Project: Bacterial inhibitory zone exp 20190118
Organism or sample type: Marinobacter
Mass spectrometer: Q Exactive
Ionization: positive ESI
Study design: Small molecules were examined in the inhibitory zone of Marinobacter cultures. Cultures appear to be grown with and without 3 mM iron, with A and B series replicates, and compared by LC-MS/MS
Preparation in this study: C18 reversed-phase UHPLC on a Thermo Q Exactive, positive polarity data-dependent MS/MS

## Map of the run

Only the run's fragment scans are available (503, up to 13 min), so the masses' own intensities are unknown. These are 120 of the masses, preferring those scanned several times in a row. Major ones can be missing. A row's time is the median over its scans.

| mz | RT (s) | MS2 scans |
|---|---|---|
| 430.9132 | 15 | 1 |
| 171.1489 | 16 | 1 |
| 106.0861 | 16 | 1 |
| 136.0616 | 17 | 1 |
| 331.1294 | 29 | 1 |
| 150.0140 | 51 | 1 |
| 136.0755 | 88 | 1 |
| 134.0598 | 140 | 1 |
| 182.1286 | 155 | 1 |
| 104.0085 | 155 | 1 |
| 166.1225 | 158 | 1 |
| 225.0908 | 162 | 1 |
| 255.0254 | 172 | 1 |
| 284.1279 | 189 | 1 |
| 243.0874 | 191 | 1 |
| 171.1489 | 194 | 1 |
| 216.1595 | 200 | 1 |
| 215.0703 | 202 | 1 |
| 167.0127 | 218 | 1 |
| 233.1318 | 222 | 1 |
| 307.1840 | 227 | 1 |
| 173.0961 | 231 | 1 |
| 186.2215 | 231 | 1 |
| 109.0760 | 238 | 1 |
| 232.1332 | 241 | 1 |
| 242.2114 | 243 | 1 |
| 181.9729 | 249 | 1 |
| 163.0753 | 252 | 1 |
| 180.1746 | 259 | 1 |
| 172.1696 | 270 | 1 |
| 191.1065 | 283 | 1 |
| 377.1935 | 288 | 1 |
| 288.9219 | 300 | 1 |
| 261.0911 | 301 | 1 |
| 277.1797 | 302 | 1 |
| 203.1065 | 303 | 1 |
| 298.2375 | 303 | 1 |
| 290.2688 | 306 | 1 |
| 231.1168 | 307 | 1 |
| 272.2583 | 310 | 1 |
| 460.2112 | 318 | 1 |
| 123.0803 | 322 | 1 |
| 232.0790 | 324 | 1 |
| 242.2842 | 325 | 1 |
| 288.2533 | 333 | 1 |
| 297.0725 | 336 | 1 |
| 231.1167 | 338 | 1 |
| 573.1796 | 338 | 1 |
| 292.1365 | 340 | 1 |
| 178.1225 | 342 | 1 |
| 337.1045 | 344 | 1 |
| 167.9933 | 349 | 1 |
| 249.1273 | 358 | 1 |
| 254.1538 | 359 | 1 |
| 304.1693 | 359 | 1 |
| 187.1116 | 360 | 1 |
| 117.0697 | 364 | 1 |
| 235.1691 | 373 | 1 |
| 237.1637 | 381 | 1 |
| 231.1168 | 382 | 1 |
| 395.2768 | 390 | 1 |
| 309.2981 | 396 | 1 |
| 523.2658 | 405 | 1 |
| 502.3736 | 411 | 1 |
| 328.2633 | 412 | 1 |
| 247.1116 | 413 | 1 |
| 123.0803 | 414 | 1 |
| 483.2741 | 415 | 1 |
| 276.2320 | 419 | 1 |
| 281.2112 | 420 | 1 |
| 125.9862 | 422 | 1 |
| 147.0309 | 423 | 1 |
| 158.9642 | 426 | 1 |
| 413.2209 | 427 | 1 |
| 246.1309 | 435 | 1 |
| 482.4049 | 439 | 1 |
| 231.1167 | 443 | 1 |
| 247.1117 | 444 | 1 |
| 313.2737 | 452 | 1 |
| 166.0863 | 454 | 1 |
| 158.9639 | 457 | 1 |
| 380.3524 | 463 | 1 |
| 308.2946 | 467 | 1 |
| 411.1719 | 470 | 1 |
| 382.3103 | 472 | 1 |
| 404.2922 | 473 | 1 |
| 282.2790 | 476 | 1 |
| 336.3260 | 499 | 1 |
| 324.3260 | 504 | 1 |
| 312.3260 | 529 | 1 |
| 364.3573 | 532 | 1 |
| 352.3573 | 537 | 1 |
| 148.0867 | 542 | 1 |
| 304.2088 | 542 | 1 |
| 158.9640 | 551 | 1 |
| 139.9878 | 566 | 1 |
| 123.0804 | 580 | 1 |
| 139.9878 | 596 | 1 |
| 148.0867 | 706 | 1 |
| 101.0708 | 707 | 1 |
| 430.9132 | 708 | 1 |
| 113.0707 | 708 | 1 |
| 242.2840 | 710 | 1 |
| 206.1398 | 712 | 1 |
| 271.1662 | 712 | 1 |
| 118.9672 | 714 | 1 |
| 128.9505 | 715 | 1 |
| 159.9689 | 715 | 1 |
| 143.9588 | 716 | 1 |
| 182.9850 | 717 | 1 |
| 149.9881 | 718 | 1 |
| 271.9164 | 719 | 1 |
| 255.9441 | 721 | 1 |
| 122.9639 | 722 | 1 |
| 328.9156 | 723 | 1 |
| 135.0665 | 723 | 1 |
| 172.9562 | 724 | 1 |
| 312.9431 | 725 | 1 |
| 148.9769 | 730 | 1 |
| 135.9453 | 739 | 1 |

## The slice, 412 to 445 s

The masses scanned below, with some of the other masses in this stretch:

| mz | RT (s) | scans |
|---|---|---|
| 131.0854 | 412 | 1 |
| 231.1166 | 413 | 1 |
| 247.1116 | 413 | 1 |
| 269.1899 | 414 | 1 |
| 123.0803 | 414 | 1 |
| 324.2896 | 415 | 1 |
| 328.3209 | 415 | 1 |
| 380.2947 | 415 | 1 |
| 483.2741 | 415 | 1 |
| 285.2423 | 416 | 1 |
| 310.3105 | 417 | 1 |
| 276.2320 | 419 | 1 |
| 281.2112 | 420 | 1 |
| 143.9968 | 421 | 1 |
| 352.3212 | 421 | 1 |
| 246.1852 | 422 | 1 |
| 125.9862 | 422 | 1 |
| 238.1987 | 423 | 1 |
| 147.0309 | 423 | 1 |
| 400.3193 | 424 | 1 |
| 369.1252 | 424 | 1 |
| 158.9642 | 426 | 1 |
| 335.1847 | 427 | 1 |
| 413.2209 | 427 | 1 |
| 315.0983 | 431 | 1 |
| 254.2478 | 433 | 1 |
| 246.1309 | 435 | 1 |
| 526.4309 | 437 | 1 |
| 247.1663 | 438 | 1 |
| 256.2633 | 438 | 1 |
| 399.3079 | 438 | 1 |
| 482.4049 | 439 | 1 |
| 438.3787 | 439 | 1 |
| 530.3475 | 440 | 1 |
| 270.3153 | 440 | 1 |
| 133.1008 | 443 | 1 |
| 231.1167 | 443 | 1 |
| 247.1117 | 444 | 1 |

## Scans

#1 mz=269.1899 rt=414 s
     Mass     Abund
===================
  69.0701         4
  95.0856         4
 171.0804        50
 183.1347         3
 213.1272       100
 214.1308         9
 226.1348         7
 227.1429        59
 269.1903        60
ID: The ion is C19H25O+.
Assigned peaks: 269.1903 C19H25O+ precursor; 227.1429 C16H19O+ (loss of C3H6); 213.1272 C15H17O+ (loss of C4H8); 171.0804 C12H11O+ (loss of C7H14); 95.0856 C7H11+

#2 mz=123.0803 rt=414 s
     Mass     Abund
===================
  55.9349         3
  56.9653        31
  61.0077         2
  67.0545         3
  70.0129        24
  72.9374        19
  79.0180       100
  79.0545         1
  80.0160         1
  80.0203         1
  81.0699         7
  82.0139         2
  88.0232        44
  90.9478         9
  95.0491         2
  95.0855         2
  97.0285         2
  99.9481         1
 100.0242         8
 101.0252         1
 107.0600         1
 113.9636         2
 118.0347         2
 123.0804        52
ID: Ion C8H11O+, likely [M+H]+ of C8H10O; structure open.

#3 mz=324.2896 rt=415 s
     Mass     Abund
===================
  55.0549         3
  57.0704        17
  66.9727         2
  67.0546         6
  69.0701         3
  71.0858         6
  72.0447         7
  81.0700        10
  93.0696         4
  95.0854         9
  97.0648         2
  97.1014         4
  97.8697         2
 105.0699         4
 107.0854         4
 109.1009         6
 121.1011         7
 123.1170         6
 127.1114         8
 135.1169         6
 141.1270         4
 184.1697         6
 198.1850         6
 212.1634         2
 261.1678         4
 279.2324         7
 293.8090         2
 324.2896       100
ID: The ion is C20H38NO2+.
Assigned peaks: 324.2896 C20H38NO2+ precursor; 279.2324 C18H31O2+ (loss of C2H7N); 212.1634 C12H22NO2+; 198.1850 C12H24NO+; 184.1697 C11H22NO+; 141.1270 C9H17O+; 135.1169 C10H15+; 127.1114 C8H15O+; 123.1170 C9H15+; 121.1011 C9H13+; 109.1009 C8H13+; 107.0854 C8H11+; 105.0699 C8H9+; 97.1014 C7H13+; 97.0648 C6H9O+; 95.0854 C7H11+; 93.0696 C7H9+; 81.0700 C6H9+; 72.0447 C3H6NO+; 71.0858 C5H11+; 69.0701 C5H9+; 67.0546 C5H7+; 57.0704 C4H9+; 55.0549 C4H7+

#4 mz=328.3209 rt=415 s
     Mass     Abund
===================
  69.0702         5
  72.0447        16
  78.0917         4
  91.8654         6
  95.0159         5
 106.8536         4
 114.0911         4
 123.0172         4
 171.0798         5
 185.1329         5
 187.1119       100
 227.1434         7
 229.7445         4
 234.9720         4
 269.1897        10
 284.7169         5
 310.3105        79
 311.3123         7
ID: The ion is C20H42NO2+.

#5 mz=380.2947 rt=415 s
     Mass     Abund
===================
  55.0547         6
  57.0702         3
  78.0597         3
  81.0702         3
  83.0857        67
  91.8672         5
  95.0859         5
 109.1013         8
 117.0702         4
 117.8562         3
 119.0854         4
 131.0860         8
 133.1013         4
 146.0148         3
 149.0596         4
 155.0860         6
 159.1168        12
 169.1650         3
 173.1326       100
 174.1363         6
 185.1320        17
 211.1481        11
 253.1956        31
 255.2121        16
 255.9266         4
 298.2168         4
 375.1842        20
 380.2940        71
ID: The ion is C26H38NO+.
Assigned peaks: 380.2940 C26H38NO+ precursor; 298.2168 C20H28NO+ (loss of C6H10); 255.2121 C19H27+; 253.1956 C19H25+; 211.1481 C16H19+; 185.1320 C14H17+; 173.1326 C13H17+; 159.1168 C12H15+; 155.0860 C12H11+; 131.0860 C10H11+; 119.0854 C9H11+; 117.0702 C9H9+; 109.1013 C8H13+; 95.0859 C7H11+; 83.0857 C6H11+; 55.0547 C4H7+

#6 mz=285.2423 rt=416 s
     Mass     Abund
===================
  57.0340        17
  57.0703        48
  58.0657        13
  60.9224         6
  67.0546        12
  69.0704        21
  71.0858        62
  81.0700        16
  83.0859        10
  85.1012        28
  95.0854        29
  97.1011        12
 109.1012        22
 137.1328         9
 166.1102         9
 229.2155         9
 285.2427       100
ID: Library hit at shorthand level: MG 14:0 | C17H34O4 | [M+H-H2O]+. (monoacylglycerol).
Assigned peaks: 285.2427 C17H33O3+ precursor; 229.2155 C14H29O2+ (loss of C3H4O); 137.1328 C10H17+; 109.1012 C8H13+; 97.1011 C7H13+; 95.0854 C7H11+; 85.1012 C6H13+; 83.0859 C6H11+; 81.0700 C6H9+; 71.0858 C5H11+; 69.0704 C5H9+; 67.0546 C5H7+; 57.0703 C4H9+; 57.0340 C3H5O+

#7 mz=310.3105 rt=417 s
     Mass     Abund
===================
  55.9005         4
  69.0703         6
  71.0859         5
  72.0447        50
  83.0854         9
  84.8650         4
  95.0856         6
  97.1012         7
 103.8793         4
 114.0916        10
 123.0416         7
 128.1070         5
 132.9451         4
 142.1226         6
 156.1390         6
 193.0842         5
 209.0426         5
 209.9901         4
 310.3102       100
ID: Likely the lipid FA 18:1 amide of dimethylamine (C20H39NO, [M+H]+).
Assigned peaks: 310.3102 C20H40NO+ precursor; 156.1390 C9H18NO+; 142.1226 C8H16NO+; 128.1070 C7H14NO+; 114.0916 C6H12NO+; 97.1012 C7H13+; 95.0856 C7H11+; 83.0854 C6H11+; 72.0447 C3H6NO+; 71.0859 C5H11+; 69.0703 C5H9+

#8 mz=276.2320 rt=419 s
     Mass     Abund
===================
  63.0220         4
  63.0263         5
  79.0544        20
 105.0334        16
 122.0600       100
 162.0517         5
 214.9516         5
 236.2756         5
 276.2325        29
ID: Ion C18H30NO+, likely [M+H]+ of C18H29NO; structure open. Class: Benzene and substituted derivatives.
Assigned peaks: 276.2325 C18H30NO+ precursor; 122.0600 C7H8NO+; 105.0334 C7H5O+; 79.0544 C6H7+; 63.0220 C5H3+

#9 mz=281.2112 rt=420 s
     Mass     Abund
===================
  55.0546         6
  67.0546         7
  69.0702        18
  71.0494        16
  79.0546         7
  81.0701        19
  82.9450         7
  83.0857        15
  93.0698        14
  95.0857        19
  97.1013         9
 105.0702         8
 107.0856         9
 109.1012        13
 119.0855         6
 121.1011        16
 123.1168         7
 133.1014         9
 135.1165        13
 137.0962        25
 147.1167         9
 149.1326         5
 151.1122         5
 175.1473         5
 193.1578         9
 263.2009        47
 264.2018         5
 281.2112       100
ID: Tentatively 3-Methyl-5-propyl-2-furannonanoic acid, CCCc1cc(C)c(CCCCCCCCC(=O)O)o1 or a related isomer (C17H28O3, [M+H]+).
Assigned peaks: 281.2112 C17H29O3+ precursor; 263.2009 C17H27O2+ (loss of H2O); 193.1578 C13H21O+ (loss of C4H8O2); 175.1473 C13H19+; 151.1122 C10H15O+; 149.1326 C11H17+; 147.1167 C11H15+; 137.0962 C9H13O+; 135.1165 C10H15+; 133.1014 C10H13+; 123.1168 C9H15+; 121.1011 C9H13+; 119.0855 C9H11+; 109.1012 C8H13+; 107.0856 C8H11+; 105.0702 C8H9+; 97.1013 C7H13+; 95.0857 C7H11+; 93.0698 C7H9+; 83.0857 C6H11+; 81.0701 C6H9+; 79.0546 C6H7+; 71.0494 C4H7O+; 69.0702 C5H9+; 67.0546 C5H7+; 55.0546 C4H7+
Chance of each structure for C17H28O3 [M+H]+: 3-Methyl-5-propyl-2-furannonanoic acid, CCCc1cc(C)c(CCCCCCCCC(=O)O)o1 40%; CCCc1oc(CCCCCCCC(=O)O)c(C)c1C 3%; 9-(4-methyl-5-propylfuran-2-yl)nonanoic acid, CCCc1oc(CCCCCCCCC(=O)O)cc1C 3%; none of these 54%

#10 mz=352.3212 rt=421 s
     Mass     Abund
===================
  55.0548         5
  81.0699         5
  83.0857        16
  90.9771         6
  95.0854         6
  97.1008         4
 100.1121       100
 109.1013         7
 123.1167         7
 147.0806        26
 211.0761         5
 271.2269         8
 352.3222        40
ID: Ion C22H42NO2+, likely [M+H]+ of C22H41NO2; structure open.
Assigned peaks: 352.3222 C22H42NO2+ precursor; 147.0806 C10H11O+; 123.1167 C9H15+; 109.1013 C8H13+; 100.1121 C6H14N+; 97.1008 C7H13+; 95.0854 C7H11+; 83.0857 C6H11+; 81.0699 C6H9+; 55.0548 C4H7+

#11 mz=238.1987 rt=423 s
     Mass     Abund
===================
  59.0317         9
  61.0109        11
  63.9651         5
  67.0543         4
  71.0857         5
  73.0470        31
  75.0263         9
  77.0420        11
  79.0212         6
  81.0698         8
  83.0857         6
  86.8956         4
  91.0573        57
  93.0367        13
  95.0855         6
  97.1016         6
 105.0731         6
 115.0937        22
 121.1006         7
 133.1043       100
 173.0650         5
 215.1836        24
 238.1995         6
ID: No annotation.

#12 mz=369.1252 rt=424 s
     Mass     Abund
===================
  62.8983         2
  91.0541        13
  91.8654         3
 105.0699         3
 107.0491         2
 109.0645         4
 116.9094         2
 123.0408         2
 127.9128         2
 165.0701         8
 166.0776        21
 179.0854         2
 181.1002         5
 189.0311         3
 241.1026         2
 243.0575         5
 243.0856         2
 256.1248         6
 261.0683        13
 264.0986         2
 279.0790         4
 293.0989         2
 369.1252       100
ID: The ion is C21H22O4P+. Class: Organic phosphoric acids and derivatives.
Assigned peaks: 369.1252 C21H22O4P+ precursor; 261.0683 C14H14O3P+; 256.1248 C20H16+•; 189.0311 C7H10O4P+; 181.1002 C14H13+; 179.0854 C14H11+; 166.0776 C13H10+•; 165.0701 C13H9+; 109.0645 C7H9O+; 107.0491 C7H7O+; 105.0699 C8H9+; 91.0541 C7H7+

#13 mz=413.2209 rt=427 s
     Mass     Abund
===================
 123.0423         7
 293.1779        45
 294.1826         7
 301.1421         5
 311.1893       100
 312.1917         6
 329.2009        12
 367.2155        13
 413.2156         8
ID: Precursor loses CH2O2 to 367.2155. Candidate ion formulas, none certain: C19H33N4O4S+, score 0.08.

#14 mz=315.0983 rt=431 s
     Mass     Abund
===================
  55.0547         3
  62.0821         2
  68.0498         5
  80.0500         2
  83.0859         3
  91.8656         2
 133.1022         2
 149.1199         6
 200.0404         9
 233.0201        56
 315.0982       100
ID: Ion C17H19N2S2+, likely [M+H]+ of C17H18N2S2; structure open. Class: Benzothiazoles.
Assigned peaks: 315.0982 C17H19N2S2+ precursor; 233.0201 C11H9N2S2+ (loss of C6H10); 200.0404 C11H8N2S+•; 149.1199 C10H15N+•; 83.0859 C6H11+; 68.0498 C4H6N+; 55.0547 C4H7+

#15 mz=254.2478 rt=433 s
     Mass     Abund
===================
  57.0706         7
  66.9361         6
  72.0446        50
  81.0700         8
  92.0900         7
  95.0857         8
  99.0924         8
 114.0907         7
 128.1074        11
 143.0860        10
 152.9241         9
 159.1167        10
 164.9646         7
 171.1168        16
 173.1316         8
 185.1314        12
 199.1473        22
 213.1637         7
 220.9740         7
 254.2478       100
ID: Best ion formula, uncertain: C16H32NO+.

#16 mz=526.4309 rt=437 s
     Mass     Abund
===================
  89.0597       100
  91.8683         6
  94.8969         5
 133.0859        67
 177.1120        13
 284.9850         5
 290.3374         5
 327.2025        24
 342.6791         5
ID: Ion C27H60NO8+, likely [M+NH4]+ of C27H56O8; structure open. Class: Organooxygen compounds.
Assigned peaks: 327.2025 C14H31O8+
Chance of each structure for C27H56O8 [M+NH4]+: CCCCCCCCCCCCCOCCOCCOCCOCCOCCOCCOCCO 19%; CCCCCCCCCCCC(C)OCCOCCOCCOCCOCCOCCOCCO (in silico) 10%; none of these 71%

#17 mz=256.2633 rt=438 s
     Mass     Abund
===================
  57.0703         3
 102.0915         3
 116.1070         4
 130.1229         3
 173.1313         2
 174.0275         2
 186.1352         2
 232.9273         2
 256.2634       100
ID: Ion C16H34NO+, likely [M+H]+ of C16H33NO; structure open.
Assigned peaks: 256.2634 C16H34NO+ precursor; 130.1229 C7H16NO+; 116.1070 C6H14NO+; 102.0915 C5H12NO+; 57.0703 C4H9+
Chance of each structure for C16H33NO [M+H]+: Palmitamide, CCCCCCCCCCCCCCCC(N)=O 21%; none of these 79%

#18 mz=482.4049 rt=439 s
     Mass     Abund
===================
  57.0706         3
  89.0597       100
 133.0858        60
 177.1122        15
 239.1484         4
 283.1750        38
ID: Ion C25H56NO7+, likely [M+NH4]+ of C25H52O7; structure open. Class: Organooxygen compounds.
Assigned peaks: 283.1750 C12H27O7+; 239.1484 C10H23O6+
Chance of each structure for C25H52O7 [M+NH4]+: CCCCCCCCCCCCCOCCOCCOCCOCCOCCOCCO 28%; CCCCCCCCCCCC(C)OCCOCCOCCOCCOCCOCCO (in silico) 6%; none of these 66%

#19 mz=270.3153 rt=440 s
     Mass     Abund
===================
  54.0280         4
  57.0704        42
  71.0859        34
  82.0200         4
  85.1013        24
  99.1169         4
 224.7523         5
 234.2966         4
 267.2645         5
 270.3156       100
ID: The ion is C18H40N+. Class: Organonitrogen compounds.
Assigned peaks: 270.3156 C18H40N+ precursor; 99.1169 C7H15+; 85.1013 C6H13+; 71.0859 C5H11+; 57.0704 C4H9+

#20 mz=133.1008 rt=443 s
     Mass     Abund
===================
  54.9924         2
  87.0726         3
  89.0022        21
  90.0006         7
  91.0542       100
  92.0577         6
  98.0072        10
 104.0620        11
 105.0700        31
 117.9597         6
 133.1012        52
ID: The ion is C10H13+.
Assigned peaks: 133.1012 C10H13+ precursor; 105.0700 C8H9+ (loss of C2H4); 104.0620 C8H8+•; 91.0542 C7H7+ (loss of C3H6)

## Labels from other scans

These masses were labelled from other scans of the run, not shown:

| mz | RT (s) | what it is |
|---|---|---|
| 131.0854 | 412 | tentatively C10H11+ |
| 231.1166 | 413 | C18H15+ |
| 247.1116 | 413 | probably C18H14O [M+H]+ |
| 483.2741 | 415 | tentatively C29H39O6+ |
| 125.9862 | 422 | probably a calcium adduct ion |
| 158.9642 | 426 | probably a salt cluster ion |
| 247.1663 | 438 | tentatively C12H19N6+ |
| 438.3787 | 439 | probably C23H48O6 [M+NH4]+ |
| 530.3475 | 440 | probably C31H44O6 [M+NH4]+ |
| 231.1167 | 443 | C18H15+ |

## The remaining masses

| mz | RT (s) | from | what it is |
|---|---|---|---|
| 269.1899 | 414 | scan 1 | C19H25O+ |
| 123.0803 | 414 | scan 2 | probably C8H10O [M+H]+ |
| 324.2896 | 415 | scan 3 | C20H38NO2+ |
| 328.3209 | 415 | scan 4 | probably C20H42NO2+ |
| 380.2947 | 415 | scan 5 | C26H38NO+ |
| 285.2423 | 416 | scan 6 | putatively MG 14:0, C17H34O4 [M+H-H2O]+ |
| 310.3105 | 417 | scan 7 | likely FA 18:1 amide of dimethylamine, C20H39NO [M+H]+, usually a lab contaminant |
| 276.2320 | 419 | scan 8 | probably C18H29NO [M+H]+ |
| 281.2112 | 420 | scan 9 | tentatively 3-Methyl-5-propyl-2-furannonanoic acid or an isomer, C17H28O3 [M+H]+ |
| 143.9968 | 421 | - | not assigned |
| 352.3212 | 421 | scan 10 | probably C22H41NO2 [M+H]+ |
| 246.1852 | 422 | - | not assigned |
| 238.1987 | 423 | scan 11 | not assigned |
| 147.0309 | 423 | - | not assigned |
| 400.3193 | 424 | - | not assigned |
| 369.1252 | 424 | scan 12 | C21H22O4P+ |
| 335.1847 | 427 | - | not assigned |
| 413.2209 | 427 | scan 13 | not assigned |
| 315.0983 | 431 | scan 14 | probably C17H18N2S2 [M+H]+ |
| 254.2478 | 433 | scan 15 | tentatively C16H32NO+ |
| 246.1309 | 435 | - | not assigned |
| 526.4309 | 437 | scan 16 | probably C27H56O8 [M+NH4]+ |
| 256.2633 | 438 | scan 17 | probably C16H33NO [M+H]+ |
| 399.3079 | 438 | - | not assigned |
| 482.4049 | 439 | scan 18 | probably C25H52O7 [M+NH4]+ |
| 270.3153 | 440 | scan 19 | C18H40N+ |
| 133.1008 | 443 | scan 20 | C10H13+ |
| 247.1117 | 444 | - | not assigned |